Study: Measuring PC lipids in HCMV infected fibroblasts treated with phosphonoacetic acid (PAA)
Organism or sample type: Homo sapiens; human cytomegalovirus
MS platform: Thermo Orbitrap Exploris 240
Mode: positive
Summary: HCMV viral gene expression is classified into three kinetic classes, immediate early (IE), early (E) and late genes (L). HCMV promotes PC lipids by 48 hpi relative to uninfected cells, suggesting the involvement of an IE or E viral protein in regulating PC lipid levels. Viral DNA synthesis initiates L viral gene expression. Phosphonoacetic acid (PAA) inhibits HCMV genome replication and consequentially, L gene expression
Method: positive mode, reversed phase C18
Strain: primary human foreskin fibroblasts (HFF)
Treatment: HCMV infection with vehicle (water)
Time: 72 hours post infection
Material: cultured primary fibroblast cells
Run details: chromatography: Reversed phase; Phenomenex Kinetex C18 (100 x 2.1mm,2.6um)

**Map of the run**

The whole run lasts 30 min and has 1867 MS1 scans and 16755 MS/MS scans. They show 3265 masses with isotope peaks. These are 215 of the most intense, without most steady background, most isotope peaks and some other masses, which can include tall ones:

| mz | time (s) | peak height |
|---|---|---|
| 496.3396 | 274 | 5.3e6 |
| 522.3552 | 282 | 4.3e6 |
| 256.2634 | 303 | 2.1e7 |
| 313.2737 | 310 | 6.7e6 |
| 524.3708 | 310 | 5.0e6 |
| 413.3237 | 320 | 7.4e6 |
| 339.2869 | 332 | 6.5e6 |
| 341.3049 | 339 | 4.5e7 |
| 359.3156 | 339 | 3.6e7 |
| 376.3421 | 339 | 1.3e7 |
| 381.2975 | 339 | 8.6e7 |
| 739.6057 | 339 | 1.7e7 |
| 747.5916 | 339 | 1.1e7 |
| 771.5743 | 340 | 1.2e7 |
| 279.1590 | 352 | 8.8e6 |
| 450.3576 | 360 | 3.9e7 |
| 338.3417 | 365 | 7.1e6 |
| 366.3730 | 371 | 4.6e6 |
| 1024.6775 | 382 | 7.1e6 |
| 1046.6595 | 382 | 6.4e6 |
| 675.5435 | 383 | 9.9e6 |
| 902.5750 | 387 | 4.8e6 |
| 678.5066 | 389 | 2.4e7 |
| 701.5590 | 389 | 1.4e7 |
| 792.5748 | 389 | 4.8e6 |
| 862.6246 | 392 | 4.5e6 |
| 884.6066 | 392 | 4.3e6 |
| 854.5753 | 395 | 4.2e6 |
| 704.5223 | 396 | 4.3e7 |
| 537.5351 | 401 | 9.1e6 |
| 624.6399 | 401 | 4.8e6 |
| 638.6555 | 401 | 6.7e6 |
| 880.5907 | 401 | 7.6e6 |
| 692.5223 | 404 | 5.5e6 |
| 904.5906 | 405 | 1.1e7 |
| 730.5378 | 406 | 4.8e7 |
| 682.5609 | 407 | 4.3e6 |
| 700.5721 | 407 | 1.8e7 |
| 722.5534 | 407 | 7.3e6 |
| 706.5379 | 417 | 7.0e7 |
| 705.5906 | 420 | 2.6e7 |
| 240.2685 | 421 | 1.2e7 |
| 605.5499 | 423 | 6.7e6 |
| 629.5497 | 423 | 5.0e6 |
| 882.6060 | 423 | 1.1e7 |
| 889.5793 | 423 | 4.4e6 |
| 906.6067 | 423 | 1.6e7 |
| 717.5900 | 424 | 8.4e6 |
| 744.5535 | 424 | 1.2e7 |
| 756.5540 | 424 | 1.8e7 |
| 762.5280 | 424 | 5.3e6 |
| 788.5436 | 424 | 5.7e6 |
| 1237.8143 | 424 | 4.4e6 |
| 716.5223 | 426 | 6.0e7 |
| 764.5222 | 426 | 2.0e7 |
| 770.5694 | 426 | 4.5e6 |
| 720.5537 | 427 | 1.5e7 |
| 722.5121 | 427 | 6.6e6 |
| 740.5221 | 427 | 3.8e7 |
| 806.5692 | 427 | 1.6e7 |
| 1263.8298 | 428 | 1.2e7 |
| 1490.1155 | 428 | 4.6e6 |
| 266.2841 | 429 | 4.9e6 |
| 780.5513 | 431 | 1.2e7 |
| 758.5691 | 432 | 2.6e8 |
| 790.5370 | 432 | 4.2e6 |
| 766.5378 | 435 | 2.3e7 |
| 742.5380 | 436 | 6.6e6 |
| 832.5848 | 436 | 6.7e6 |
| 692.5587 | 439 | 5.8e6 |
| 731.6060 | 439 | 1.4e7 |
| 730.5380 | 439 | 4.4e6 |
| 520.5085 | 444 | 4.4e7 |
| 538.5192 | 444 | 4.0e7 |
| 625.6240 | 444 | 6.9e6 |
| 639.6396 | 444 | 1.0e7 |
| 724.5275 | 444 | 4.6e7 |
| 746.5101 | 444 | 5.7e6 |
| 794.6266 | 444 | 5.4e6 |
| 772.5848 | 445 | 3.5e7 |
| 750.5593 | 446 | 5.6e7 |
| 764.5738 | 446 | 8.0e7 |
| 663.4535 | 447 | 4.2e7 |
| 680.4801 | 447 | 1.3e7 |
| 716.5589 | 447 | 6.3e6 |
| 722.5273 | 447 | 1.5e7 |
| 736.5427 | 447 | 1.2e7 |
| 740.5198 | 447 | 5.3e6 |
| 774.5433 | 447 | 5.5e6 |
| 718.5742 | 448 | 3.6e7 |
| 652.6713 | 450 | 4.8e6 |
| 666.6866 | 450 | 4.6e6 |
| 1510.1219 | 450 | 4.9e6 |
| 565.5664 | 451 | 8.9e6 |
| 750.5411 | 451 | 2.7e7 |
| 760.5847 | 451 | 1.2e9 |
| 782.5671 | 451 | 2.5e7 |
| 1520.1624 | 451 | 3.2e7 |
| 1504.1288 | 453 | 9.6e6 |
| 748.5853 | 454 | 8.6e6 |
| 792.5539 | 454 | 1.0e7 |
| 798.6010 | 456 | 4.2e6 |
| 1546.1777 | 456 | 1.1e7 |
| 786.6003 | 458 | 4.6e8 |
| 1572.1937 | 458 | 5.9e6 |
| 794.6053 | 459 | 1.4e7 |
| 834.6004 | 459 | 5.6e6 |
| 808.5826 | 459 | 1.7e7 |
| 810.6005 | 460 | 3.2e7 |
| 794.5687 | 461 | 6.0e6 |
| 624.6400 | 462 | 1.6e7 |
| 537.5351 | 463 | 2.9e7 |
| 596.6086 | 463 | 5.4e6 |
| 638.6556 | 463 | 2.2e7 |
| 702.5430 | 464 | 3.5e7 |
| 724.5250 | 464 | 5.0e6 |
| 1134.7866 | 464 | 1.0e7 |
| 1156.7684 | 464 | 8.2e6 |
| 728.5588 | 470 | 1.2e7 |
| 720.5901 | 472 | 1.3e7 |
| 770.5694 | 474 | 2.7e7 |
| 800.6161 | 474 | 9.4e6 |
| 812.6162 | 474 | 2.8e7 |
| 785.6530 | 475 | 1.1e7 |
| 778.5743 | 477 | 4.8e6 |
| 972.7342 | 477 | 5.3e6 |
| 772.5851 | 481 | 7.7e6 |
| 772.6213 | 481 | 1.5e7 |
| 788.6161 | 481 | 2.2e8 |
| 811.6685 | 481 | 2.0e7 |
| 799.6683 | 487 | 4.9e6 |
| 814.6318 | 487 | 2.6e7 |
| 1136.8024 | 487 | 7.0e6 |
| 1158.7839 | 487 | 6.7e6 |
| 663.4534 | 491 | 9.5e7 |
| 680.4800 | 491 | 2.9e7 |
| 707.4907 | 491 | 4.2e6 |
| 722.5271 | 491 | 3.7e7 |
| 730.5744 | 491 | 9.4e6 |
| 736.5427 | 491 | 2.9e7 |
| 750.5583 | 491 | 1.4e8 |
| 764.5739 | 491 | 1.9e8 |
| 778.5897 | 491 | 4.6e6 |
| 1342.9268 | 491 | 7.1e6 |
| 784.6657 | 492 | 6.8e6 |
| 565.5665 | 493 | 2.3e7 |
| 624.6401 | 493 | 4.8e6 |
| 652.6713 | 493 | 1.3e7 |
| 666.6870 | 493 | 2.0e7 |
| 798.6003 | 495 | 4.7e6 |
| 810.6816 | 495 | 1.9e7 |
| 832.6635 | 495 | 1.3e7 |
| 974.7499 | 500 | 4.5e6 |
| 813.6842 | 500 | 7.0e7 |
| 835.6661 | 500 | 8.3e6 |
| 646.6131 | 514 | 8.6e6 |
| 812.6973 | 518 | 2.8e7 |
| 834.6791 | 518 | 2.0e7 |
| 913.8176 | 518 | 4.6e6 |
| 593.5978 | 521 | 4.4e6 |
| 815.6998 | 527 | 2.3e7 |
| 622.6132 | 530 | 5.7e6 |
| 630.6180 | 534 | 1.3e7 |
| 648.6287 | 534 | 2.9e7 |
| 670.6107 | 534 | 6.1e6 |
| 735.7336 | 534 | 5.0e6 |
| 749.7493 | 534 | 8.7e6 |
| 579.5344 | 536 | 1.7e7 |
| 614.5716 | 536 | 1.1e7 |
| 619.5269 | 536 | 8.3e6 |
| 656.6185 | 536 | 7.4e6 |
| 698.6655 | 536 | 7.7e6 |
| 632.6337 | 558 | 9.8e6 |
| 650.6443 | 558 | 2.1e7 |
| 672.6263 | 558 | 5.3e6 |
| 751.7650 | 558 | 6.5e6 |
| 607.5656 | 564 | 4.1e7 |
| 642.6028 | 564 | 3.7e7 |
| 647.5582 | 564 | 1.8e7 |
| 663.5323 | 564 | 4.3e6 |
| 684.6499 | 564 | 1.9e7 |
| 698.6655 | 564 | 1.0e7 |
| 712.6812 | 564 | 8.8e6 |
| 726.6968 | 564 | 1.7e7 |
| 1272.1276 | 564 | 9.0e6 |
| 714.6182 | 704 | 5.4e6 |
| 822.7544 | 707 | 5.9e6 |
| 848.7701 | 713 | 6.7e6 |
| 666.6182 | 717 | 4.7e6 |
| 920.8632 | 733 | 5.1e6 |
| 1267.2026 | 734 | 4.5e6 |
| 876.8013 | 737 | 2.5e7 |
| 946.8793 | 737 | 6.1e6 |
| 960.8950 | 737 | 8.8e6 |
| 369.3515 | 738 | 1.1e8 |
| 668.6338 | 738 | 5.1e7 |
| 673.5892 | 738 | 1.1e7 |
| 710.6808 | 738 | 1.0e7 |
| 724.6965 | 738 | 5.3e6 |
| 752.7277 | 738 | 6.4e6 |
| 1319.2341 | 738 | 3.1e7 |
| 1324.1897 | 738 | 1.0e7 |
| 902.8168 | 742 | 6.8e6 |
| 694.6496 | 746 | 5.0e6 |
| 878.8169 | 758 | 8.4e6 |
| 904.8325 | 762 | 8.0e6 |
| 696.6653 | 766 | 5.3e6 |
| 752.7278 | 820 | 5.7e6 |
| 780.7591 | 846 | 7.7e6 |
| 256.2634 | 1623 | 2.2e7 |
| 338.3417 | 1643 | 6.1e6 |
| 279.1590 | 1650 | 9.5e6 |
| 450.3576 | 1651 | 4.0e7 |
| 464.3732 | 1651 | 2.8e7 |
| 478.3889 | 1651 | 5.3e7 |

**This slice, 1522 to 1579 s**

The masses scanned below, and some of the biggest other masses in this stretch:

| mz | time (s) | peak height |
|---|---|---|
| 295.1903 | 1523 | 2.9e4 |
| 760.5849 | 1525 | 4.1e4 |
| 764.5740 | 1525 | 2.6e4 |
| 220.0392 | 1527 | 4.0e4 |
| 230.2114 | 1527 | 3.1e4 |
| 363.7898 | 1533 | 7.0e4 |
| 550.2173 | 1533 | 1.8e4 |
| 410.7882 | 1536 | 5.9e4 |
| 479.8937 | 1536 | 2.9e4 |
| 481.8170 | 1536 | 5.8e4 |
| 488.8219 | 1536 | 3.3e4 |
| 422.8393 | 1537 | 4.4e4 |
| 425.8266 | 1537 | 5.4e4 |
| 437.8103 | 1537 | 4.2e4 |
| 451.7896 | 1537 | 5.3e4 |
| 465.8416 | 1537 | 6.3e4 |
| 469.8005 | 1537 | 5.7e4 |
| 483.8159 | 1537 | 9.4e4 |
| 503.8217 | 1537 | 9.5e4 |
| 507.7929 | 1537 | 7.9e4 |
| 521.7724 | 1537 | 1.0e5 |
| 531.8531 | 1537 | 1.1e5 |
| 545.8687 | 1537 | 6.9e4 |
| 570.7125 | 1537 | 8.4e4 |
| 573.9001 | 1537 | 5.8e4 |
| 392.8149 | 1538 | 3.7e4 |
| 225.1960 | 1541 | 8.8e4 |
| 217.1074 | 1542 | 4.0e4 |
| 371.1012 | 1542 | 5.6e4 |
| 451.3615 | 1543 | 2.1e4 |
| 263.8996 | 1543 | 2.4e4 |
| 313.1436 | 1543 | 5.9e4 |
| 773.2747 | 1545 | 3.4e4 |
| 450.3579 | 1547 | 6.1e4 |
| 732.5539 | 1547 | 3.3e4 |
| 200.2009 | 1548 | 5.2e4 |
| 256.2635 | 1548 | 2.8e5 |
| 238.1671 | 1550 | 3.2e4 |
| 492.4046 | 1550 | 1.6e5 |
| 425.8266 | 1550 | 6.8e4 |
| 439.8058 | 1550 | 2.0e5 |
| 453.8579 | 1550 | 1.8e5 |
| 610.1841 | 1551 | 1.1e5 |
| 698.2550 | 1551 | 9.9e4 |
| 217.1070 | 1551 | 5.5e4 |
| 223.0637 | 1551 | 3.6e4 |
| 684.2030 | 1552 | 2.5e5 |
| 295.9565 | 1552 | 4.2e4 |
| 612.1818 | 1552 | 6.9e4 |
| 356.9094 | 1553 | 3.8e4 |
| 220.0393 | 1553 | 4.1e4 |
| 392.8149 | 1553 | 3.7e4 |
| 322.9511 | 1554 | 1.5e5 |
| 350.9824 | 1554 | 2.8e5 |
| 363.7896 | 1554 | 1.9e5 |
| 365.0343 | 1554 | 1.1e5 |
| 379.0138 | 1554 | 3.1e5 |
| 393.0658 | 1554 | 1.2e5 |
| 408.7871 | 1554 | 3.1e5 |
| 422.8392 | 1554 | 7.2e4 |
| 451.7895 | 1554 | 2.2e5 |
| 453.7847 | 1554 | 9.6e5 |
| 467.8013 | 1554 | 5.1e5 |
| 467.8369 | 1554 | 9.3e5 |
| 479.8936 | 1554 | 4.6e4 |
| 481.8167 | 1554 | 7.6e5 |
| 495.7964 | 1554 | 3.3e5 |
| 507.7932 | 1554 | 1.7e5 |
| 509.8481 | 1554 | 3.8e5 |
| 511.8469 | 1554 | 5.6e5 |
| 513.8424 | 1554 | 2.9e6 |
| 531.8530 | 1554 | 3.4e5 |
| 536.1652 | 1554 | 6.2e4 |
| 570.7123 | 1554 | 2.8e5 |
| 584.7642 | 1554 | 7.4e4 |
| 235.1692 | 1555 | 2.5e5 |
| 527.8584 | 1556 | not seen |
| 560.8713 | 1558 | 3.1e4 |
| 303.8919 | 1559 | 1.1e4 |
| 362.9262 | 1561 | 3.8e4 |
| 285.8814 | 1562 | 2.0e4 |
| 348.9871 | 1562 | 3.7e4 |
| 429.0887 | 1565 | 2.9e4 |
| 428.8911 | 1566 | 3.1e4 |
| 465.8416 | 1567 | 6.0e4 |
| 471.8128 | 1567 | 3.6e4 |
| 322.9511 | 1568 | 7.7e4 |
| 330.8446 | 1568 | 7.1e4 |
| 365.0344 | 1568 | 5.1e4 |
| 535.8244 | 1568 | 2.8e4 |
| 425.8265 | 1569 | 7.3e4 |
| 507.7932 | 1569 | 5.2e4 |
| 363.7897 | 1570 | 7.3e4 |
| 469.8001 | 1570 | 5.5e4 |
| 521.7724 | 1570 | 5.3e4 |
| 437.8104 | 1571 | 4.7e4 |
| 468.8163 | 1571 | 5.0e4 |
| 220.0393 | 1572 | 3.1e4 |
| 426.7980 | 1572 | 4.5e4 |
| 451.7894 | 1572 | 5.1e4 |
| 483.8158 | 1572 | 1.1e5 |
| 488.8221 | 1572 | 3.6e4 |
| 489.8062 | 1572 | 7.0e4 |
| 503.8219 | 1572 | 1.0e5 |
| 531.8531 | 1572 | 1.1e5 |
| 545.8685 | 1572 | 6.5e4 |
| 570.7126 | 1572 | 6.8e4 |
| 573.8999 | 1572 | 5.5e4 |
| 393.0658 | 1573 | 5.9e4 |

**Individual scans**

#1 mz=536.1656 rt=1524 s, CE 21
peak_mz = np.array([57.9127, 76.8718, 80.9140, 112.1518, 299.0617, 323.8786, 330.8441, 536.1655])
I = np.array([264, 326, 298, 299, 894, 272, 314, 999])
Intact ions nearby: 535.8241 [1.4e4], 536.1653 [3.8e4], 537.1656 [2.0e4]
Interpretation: Reads as siloxane background ion. A better scan would help confirm this. (p = 0.93)

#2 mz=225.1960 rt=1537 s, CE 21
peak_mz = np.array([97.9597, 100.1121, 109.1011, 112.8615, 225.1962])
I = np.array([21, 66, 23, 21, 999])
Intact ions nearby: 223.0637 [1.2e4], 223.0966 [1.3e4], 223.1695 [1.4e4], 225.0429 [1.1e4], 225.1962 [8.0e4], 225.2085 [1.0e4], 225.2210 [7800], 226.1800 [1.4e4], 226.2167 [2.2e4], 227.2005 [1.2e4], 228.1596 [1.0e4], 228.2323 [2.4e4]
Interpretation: Likely formula C13H24N2O ([M+H]+, ion C13H25N2O+). (p = 0.78).
Annotated peaks:
  100.1121: C6H14N+
  109.1011: C8H13+
  225.1962: C13H25N2O+ (precursor)
Candidates for C13H24N2O [M+H]+, with the chance of each:
  Dicyclohexylurea, O=C(NC1CCCCC1)NC1CCCCC1: 0.36
  something else: 0.64

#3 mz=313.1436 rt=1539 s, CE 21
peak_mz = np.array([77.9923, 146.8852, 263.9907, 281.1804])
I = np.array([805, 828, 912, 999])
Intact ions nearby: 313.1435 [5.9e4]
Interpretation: Best ion formula, uncertain: C19H21O4+. A better scan would help confirm this. Some main peaks are unassigned, so the spectrum may be mixed.

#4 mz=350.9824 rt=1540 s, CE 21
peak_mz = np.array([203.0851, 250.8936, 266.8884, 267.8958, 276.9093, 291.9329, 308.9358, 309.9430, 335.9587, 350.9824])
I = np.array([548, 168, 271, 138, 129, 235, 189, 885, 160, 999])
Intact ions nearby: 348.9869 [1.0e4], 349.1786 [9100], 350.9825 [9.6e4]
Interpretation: Reads as inorganic or metal-containing ion. (p = 0.80)

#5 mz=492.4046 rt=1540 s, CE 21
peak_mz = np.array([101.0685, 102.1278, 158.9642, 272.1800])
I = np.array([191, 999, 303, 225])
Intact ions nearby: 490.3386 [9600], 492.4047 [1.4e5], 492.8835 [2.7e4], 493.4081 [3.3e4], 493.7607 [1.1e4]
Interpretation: Tentatively CCCCCCNC(=O)CCC(C)C1CCC2C3C(O)CC4CC(O)CCC4(C)C3CC(O)C12C or a related isomer (C30H53NO4, [M+H]+). A better scan would help confirm this. (p = 0.67).
Annotated peaks:
  102.1278: C6H16N+
Candidates for C30H53NO4 [M+H]+, with the chance of each:
  CCCCCCNC(=O)CCC(C)C1CCC2C3C(O)CC4CC(O)CCC4(C)C3CC(O)C12C: 0.36
  CCCCCCNC(=O)CCC(C)C1CCC2C3C(O)C(O)C4CC(O)CCC4(C)C3CCC12C (in silico): 0.05
  something else: 0.59

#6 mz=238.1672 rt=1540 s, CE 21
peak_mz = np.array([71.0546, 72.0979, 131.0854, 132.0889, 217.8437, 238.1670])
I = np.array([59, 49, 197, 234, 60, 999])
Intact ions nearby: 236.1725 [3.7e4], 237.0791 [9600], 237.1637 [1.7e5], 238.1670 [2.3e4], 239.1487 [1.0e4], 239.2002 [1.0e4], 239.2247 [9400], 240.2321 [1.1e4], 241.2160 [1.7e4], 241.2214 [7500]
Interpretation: The ion is C18H21+. What was isolated is the M+1 isotope of that ion.

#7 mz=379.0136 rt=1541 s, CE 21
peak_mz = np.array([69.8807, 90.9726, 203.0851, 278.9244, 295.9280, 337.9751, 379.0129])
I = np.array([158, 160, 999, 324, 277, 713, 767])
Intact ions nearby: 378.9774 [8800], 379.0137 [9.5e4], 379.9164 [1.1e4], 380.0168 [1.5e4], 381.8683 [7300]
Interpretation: Reads as inorganic or metal-containing ion. A better scan would help confirm this. (p = 0.78)

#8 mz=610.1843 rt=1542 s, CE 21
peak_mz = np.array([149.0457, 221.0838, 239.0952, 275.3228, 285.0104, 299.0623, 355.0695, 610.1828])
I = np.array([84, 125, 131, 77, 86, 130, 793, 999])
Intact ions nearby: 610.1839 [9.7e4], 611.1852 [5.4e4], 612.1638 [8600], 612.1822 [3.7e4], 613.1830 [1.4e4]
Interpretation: Reads as siloxane background ion. (p = 0.95)

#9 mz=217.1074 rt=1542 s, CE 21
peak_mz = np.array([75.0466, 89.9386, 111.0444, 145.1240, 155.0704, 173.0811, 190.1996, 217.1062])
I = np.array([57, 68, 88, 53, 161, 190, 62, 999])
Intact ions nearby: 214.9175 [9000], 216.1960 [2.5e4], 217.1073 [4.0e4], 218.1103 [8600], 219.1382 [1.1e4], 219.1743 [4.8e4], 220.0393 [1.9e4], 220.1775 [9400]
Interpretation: Best ion formula, uncertain: C10H17O5+. A better scan would help confirm this. (p = 0.82).
Annotated peaks:
  111.0444: C6H7O2+
  155.0704: C8H11O3+
  173.0811: C8H13O4+
  217.1062: C10H17O5+ (precursor)
Candidates for C10H16O5 [M+H]+, with the chance of each:
  CC1OC2OC(C)C3OC(C)OC3C2O1: 0.19
  something else: 0.81

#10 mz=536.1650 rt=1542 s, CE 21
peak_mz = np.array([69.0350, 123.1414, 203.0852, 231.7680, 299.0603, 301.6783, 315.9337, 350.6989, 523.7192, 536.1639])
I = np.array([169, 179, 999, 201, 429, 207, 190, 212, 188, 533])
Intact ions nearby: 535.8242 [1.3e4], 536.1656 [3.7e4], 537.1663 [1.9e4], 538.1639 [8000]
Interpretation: Reads as siloxane background ion. A better scan would help confirm this. (p = 0.93)

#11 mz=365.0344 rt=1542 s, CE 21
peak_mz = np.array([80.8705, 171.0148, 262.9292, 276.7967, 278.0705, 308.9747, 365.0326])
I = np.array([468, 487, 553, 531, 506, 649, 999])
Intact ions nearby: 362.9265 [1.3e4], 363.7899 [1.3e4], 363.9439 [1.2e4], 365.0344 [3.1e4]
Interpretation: Reads as inorganic or metal-containing ion. (p = 0.65)

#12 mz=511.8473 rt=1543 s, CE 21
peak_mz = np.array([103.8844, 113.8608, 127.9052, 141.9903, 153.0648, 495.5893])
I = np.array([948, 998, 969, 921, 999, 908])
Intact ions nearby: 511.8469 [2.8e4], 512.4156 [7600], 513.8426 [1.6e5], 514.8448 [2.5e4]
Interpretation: Reads as inorganic or metal-containing ion. (p = 0.65)

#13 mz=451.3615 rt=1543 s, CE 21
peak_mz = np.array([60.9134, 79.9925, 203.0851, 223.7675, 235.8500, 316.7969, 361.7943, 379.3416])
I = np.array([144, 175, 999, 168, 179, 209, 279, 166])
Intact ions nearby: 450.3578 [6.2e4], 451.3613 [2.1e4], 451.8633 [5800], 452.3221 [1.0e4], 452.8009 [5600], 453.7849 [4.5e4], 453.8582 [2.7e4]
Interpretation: Best ion formula, uncertain: C27H48NO4+. What was isolated is the M+1 isotope of that ion.

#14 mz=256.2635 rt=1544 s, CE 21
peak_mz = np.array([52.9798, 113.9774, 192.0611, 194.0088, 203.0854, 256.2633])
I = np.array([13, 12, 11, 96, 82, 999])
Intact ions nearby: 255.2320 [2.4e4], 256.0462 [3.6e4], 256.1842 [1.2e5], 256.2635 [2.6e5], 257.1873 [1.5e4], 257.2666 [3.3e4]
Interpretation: Best ion formula, uncertain: C16H34NO+.

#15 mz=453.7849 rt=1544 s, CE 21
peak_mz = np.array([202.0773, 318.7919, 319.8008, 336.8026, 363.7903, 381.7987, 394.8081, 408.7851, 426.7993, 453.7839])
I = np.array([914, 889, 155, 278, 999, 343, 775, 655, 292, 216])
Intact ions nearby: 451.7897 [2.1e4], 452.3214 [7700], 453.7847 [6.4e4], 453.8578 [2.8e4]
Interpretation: Reads as inorganic or metal-containing ion. (p = 0.80)

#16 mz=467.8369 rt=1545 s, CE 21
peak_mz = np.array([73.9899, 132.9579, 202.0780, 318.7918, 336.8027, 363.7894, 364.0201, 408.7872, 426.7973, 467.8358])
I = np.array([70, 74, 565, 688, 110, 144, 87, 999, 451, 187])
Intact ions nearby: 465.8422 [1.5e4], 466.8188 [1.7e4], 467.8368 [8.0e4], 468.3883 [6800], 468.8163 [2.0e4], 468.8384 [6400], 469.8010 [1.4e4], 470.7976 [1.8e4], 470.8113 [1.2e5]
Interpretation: Reads as inorganic or metal-containing ion. (p = 0.80)

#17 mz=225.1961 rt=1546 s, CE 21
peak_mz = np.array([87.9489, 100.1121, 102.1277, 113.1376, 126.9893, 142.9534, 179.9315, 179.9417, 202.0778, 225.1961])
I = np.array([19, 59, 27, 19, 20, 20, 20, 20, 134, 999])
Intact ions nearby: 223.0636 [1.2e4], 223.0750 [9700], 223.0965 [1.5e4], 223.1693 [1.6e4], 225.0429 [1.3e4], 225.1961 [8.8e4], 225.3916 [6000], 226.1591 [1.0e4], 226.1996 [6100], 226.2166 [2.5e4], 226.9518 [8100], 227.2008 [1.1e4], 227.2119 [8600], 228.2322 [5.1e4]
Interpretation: The ion is C13H25N2O+. A better scan would help confirm this.

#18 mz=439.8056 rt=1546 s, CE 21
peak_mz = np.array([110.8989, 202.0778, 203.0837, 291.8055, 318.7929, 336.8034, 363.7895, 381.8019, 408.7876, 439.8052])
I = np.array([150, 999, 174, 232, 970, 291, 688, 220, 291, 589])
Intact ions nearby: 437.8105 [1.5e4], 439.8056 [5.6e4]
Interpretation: Reads as inorganic or metal-containing ion. (p = 0.80)

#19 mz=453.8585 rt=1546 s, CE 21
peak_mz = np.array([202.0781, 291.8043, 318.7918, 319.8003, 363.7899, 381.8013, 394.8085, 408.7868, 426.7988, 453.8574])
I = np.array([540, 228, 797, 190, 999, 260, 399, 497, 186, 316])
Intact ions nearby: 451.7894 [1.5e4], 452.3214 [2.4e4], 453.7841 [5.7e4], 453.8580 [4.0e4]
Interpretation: Reads as inorganic or metal-containing ion. (p = 0.80) The spectrum may be mixed.

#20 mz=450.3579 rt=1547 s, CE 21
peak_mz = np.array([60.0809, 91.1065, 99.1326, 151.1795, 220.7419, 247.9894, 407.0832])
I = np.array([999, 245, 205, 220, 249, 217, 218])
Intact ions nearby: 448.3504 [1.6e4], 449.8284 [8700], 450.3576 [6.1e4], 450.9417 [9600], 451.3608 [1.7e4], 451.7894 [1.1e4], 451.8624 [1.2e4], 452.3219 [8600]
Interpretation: Best ion formula, uncertain: C27H48NO4+. Some main peaks are unassigned, so the spectrum may be mixed.

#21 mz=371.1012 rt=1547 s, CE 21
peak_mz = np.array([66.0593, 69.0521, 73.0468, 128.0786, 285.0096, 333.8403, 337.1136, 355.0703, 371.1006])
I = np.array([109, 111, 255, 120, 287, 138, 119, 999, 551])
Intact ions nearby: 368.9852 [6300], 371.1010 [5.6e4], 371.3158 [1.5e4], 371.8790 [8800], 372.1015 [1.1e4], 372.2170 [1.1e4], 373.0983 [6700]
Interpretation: Reads as siloxane background ion. (p = 0.95)

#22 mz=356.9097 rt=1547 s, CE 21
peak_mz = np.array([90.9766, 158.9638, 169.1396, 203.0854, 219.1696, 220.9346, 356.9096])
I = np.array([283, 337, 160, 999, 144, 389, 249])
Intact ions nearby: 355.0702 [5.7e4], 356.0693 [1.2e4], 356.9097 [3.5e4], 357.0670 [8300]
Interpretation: Reads as inorganic or metal-containing ion. (p = 0.80)

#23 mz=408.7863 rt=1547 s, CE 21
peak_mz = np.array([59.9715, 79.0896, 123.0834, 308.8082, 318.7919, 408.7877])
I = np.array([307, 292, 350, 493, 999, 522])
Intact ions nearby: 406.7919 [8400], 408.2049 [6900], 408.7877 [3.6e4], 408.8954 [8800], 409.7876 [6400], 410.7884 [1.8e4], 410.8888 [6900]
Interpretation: Reads as inorganic or metal-containing ion. (p = 0.65)

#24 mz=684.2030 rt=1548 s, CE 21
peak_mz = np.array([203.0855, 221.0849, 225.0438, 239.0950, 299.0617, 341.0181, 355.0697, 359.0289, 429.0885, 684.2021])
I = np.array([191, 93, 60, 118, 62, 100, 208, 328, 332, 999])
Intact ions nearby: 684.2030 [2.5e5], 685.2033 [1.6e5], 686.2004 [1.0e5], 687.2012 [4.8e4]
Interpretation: Reads as siloxane background ion. (p = 0.95)

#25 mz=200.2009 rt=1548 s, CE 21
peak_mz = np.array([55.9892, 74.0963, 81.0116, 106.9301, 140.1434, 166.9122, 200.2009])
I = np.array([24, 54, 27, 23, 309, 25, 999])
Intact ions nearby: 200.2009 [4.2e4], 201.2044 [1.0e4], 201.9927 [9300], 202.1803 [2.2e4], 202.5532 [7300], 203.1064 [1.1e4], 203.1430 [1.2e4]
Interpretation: The ion is C12H26NO+. (p = 0.97).
Annotated peaks:
  74.0963: C4H12N+
  140.1434: C9H18N+
  200.2009: C12H26NO+ (precursor)

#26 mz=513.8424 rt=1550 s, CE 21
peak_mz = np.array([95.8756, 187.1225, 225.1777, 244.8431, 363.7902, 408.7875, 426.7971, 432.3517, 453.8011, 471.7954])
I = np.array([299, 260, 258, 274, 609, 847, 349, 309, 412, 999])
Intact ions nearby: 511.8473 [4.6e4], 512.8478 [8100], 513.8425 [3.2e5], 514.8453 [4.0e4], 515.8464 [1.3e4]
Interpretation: Reads as inorganic or metal-containing ion. (p = 0.80)

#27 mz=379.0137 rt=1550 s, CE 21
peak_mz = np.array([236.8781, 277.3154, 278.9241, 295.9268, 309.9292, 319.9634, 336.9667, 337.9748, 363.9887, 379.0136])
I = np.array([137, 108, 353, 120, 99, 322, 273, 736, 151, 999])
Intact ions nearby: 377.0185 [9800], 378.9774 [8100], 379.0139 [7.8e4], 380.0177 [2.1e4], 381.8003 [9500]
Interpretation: Reads as inorganic or metal-containing ion. (p = 0.80)

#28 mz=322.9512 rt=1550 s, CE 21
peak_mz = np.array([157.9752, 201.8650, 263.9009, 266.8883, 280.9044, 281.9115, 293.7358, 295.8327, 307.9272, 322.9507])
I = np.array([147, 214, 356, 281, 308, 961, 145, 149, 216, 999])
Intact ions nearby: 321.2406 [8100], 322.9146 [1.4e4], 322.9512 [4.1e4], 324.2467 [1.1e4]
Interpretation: Reads as inorganic or metal-containing ion. (p = 0.65)

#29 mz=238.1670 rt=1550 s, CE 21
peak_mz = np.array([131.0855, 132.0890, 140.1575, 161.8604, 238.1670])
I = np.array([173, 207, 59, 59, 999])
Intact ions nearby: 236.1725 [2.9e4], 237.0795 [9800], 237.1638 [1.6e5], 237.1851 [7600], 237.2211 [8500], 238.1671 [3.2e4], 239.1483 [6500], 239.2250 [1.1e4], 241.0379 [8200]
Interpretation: The ion is C18H21+. What was isolated is the M+1 isotope of that ion.

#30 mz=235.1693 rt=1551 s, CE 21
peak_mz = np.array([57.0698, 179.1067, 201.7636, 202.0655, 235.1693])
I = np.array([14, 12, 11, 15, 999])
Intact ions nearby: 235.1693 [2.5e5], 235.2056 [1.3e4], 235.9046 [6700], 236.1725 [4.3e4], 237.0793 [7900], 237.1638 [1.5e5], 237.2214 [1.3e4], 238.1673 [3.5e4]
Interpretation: The ion is C15H23O2+. (p = 0.92).
Annotated peaks:
  57.0698: C4H9+
  179.1067: C11H15O2+
  235.1693: C15H23O2+ (precursor)

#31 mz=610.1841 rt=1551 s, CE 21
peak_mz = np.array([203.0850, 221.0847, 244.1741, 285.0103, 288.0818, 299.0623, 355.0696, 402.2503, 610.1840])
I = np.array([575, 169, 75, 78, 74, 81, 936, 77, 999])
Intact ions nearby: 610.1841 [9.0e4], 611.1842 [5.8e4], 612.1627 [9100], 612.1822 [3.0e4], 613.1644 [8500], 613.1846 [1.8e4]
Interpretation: Reads as siloxane background ion. (p = 0.95)

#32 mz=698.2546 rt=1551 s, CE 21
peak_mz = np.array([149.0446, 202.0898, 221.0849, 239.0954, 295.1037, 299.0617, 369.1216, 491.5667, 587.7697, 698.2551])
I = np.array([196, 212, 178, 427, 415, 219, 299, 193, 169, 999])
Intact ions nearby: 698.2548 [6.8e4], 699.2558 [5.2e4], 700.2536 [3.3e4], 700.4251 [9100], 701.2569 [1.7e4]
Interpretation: Reads as siloxane background ion. A better scan would help confirm this. (p = 0.93)

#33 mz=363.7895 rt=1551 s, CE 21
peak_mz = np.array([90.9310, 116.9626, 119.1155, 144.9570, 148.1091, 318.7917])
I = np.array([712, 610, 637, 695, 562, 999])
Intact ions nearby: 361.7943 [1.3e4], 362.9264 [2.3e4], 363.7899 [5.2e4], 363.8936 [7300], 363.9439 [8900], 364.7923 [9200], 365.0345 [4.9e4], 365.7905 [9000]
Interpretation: Reads as inorganic or metal-containing ion. (p = 0.65)

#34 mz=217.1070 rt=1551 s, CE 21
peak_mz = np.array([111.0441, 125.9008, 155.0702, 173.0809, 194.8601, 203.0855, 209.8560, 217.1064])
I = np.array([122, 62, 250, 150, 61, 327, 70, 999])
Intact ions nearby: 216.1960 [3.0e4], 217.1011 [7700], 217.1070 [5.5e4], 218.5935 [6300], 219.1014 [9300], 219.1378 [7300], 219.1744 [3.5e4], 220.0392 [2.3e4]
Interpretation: Best ion formula, uncertain: C10H17O5+. A better scan would help confirm this. (p = 0.82).
Annotated peaks:
  111.0441: C6H7O2+
  155.0702: C8H11O3+
  173.0809: C8H13O4+
  217.1064: C10H17O5+ (precursor)
Candidates for C10H16O5 [M+H]+, with the chance of each:
  CC1OC2OC(C)C3OC(C)OC3C2O1: 0.19
  something else: 0.81

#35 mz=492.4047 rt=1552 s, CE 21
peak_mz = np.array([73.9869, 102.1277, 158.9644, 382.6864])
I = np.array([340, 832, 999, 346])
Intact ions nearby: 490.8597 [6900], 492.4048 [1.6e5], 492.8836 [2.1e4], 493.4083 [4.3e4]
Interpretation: Best ion formula, uncertain: C30H54NO4+. A better scan would help confirm this. Some main peaks are unassigned, so the spectrum may be mixed.

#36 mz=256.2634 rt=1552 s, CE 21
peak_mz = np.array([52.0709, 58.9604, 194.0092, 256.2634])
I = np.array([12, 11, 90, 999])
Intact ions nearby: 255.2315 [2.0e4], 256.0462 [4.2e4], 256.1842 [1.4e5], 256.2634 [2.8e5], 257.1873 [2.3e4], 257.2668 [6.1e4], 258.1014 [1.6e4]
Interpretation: Best ion formula, uncertain: C16H34NO+.

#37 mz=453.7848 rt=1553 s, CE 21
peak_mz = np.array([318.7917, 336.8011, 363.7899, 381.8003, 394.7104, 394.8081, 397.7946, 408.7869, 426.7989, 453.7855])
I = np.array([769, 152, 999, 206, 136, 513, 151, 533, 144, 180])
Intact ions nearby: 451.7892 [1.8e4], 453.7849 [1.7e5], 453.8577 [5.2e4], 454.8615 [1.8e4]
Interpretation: Reads as inorganic or metal-containing ion. (p = 0.80)

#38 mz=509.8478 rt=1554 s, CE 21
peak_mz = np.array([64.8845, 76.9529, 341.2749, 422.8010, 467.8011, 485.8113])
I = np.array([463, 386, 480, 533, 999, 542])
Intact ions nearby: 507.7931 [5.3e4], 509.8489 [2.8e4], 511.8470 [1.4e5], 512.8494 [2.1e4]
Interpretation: Reads as inorganic or metal-containing ion. (p = 0.65)

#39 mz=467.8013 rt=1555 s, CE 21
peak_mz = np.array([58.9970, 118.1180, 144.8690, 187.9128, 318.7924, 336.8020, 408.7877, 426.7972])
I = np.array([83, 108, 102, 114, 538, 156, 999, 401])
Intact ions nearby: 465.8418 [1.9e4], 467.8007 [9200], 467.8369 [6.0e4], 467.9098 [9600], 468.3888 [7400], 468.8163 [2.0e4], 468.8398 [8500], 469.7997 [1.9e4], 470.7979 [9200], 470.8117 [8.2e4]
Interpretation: Reads as inorganic or metal-containing ion. (p = 0.80) The spectrum may be mixed.

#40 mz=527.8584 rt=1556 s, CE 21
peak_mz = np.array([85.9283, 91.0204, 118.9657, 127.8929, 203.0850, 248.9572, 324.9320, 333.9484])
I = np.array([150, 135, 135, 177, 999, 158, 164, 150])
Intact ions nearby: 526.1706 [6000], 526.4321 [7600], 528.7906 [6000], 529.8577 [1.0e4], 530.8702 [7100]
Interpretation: Reads as inorganic or metal-containing ion. (p = 0.65)

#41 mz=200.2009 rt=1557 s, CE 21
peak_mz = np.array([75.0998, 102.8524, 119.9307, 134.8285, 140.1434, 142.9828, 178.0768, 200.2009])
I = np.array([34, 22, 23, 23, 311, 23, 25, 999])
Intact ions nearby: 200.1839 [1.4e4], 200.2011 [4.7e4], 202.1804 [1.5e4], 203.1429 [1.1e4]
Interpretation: Likely formula C12H25NO ([M+H]+, ion C12H26NO+). (p = 0.96).
Annotated peaks:
  140.1434: C9H18N+
  200.2009: C12H26NO+ (precursor)

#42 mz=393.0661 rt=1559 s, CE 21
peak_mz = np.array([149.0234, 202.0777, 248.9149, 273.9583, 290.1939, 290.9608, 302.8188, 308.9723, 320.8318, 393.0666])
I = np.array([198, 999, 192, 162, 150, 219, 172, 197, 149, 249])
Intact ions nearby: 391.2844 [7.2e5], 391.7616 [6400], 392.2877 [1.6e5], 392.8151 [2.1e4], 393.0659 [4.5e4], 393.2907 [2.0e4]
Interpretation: Reads as inorganic or metal-containing ion. (p = 0.65)

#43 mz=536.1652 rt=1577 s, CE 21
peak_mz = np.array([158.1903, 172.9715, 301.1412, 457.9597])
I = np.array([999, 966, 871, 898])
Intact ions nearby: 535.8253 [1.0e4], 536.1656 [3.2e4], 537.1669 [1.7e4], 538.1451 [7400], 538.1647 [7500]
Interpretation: Reads as siloxane background ion. A better scan would help confirm this. (p = 0.93)

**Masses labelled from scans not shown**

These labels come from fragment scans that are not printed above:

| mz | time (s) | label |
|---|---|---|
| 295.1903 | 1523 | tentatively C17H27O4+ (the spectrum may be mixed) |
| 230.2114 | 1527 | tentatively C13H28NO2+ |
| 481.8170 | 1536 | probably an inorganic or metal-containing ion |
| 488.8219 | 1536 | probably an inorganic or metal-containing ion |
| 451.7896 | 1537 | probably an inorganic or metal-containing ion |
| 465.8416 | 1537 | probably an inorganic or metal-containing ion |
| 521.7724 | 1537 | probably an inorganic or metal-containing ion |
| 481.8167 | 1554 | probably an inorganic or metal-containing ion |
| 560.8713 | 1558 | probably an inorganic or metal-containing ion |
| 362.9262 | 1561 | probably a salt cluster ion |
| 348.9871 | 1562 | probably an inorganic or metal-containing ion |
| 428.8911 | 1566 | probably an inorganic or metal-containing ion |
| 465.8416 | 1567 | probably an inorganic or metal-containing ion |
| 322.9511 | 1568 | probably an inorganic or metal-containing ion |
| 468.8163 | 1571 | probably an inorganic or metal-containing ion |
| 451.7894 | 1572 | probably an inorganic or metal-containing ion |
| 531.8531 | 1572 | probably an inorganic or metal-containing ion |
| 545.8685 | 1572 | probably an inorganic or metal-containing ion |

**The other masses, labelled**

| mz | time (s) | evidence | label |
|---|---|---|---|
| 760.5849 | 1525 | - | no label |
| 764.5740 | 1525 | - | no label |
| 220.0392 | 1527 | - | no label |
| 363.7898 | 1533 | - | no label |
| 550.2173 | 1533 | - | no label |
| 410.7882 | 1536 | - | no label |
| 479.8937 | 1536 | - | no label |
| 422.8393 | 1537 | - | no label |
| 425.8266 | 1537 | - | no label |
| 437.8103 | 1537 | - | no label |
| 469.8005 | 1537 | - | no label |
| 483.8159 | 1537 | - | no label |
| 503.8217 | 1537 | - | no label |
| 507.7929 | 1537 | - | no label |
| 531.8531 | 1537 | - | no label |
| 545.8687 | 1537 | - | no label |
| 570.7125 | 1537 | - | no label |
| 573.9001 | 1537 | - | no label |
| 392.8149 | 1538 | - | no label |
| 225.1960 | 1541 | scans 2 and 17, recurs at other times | probably C13H24N2O [M+H]+ (perhaps background, or a peak's tail) |
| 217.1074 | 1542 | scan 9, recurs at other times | tentatively C10H17O5+ (perhaps background, or a peak's tail) |
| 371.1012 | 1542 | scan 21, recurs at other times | probably a siloxane background ion (perhaps background, or a peak's tail) |
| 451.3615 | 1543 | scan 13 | perhaps an isotope peak of C27H48NO4+ |
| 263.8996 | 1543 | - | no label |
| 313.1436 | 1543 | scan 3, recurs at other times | tentatively C19H21O4+ (the spectrum may be mixed) (perhaps background, or a peak's tail) |
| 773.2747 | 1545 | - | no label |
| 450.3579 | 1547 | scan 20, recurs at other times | tentatively C27H48NO4+ (the spectrum may be mixed) (perhaps background, or a peak's tail) |
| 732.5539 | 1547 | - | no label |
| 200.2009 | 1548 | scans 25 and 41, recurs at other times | probably C12H25NO [M+H]+ (perhaps background, or a peak's tail) |
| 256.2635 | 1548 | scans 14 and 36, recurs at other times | tentatively C16H34NO+ (perhaps background, or a peak's tail) |
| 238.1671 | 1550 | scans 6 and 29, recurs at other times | perhaps an isotope peak of C18H21+ (perhaps background, or a peak's tail) |
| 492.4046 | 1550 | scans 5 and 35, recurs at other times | tentatively CCCCCCNC(=O)CCC(C)C1CCC2C3C(O)CC4CC(O)CCC4(C)C3CC(O)C12C or an isomer, C30H53NO4 [M+H]+ (perhaps background, or a peak's tail) |
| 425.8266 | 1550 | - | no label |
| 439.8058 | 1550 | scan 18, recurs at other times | probably an inorganic or metal-containing ion (perhaps background, or a peak's tail) |
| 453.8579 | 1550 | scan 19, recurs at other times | probably an inorganic or metal-containing ion (perhaps background, or a peak's tail) |
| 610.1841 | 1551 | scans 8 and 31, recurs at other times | probably a siloxane background ion (perhaps background, or a peak's tail) |
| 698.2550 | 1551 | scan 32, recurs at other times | probably a siloxane background ion (perhaps background, or a peak's tail) |
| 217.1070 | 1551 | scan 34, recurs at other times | tentatively C10H17O5+ (perhaps background, or a peak's tail) |
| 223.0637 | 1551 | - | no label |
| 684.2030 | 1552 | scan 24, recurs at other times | probably a siloxane background ion (perhaps background, or a peak's tail) |
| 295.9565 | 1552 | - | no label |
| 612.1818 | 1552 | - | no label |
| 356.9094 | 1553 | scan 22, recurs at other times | probably an inorganic or metal-containing ion (perhaps background, or a peak's tail) |
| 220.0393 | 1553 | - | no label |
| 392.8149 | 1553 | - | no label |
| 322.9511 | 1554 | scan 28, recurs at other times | probably an inorganic or metal-containing ion (perhaps background, or a peak's tail) |
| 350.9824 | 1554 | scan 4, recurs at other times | probably an inorganic or metal-containing ion (perhaps background, or a peak's tail) |
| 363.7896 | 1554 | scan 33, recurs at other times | probably an inorganic or metal-containing ion (perhaps background, or a peak's tail) |
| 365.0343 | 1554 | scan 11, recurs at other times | probably an inorganic or metal-containing ion (perhaps background, or a peak's tail) |
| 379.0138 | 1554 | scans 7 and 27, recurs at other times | probably an inorganic or metal-containing ion (perhaps background, or a peak's tail) |
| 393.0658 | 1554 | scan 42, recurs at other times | probably an inorganic or metal-containing ion (perhaps background, or a peak's tail) |
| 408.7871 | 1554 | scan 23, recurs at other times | probably an inorganic or metal-containing ion (perhaps background, or a peak's tail) |
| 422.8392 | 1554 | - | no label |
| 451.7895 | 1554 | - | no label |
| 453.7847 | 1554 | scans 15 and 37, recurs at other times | probably an inorganic or metal-containing ion (perhaps background, or a peak's tail) |
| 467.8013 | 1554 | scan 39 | probably an inorganic or metal-containing ion |
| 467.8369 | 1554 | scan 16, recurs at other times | probably an inorganic or metal-containing ion (perhaps background, or a peak's tail) |
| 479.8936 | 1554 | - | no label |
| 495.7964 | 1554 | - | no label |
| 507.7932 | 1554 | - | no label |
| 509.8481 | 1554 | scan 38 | probably an inorganic or metal-containing ion |
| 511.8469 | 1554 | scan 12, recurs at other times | probably an inorganic or metal-containing ion (perhaps background, or a peak's tail) |
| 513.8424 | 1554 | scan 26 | probably an inorganic or metal-containing ion |
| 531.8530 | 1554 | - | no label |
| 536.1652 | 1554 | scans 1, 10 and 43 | probably a siloxane background ion |
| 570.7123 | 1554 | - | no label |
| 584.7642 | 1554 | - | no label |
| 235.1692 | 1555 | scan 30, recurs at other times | C15H23O2+ (perhaps background, or a peak's tail) |
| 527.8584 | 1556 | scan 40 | probably an inorganic or metal-containing ion (not in the survey scan, so doubtful) |
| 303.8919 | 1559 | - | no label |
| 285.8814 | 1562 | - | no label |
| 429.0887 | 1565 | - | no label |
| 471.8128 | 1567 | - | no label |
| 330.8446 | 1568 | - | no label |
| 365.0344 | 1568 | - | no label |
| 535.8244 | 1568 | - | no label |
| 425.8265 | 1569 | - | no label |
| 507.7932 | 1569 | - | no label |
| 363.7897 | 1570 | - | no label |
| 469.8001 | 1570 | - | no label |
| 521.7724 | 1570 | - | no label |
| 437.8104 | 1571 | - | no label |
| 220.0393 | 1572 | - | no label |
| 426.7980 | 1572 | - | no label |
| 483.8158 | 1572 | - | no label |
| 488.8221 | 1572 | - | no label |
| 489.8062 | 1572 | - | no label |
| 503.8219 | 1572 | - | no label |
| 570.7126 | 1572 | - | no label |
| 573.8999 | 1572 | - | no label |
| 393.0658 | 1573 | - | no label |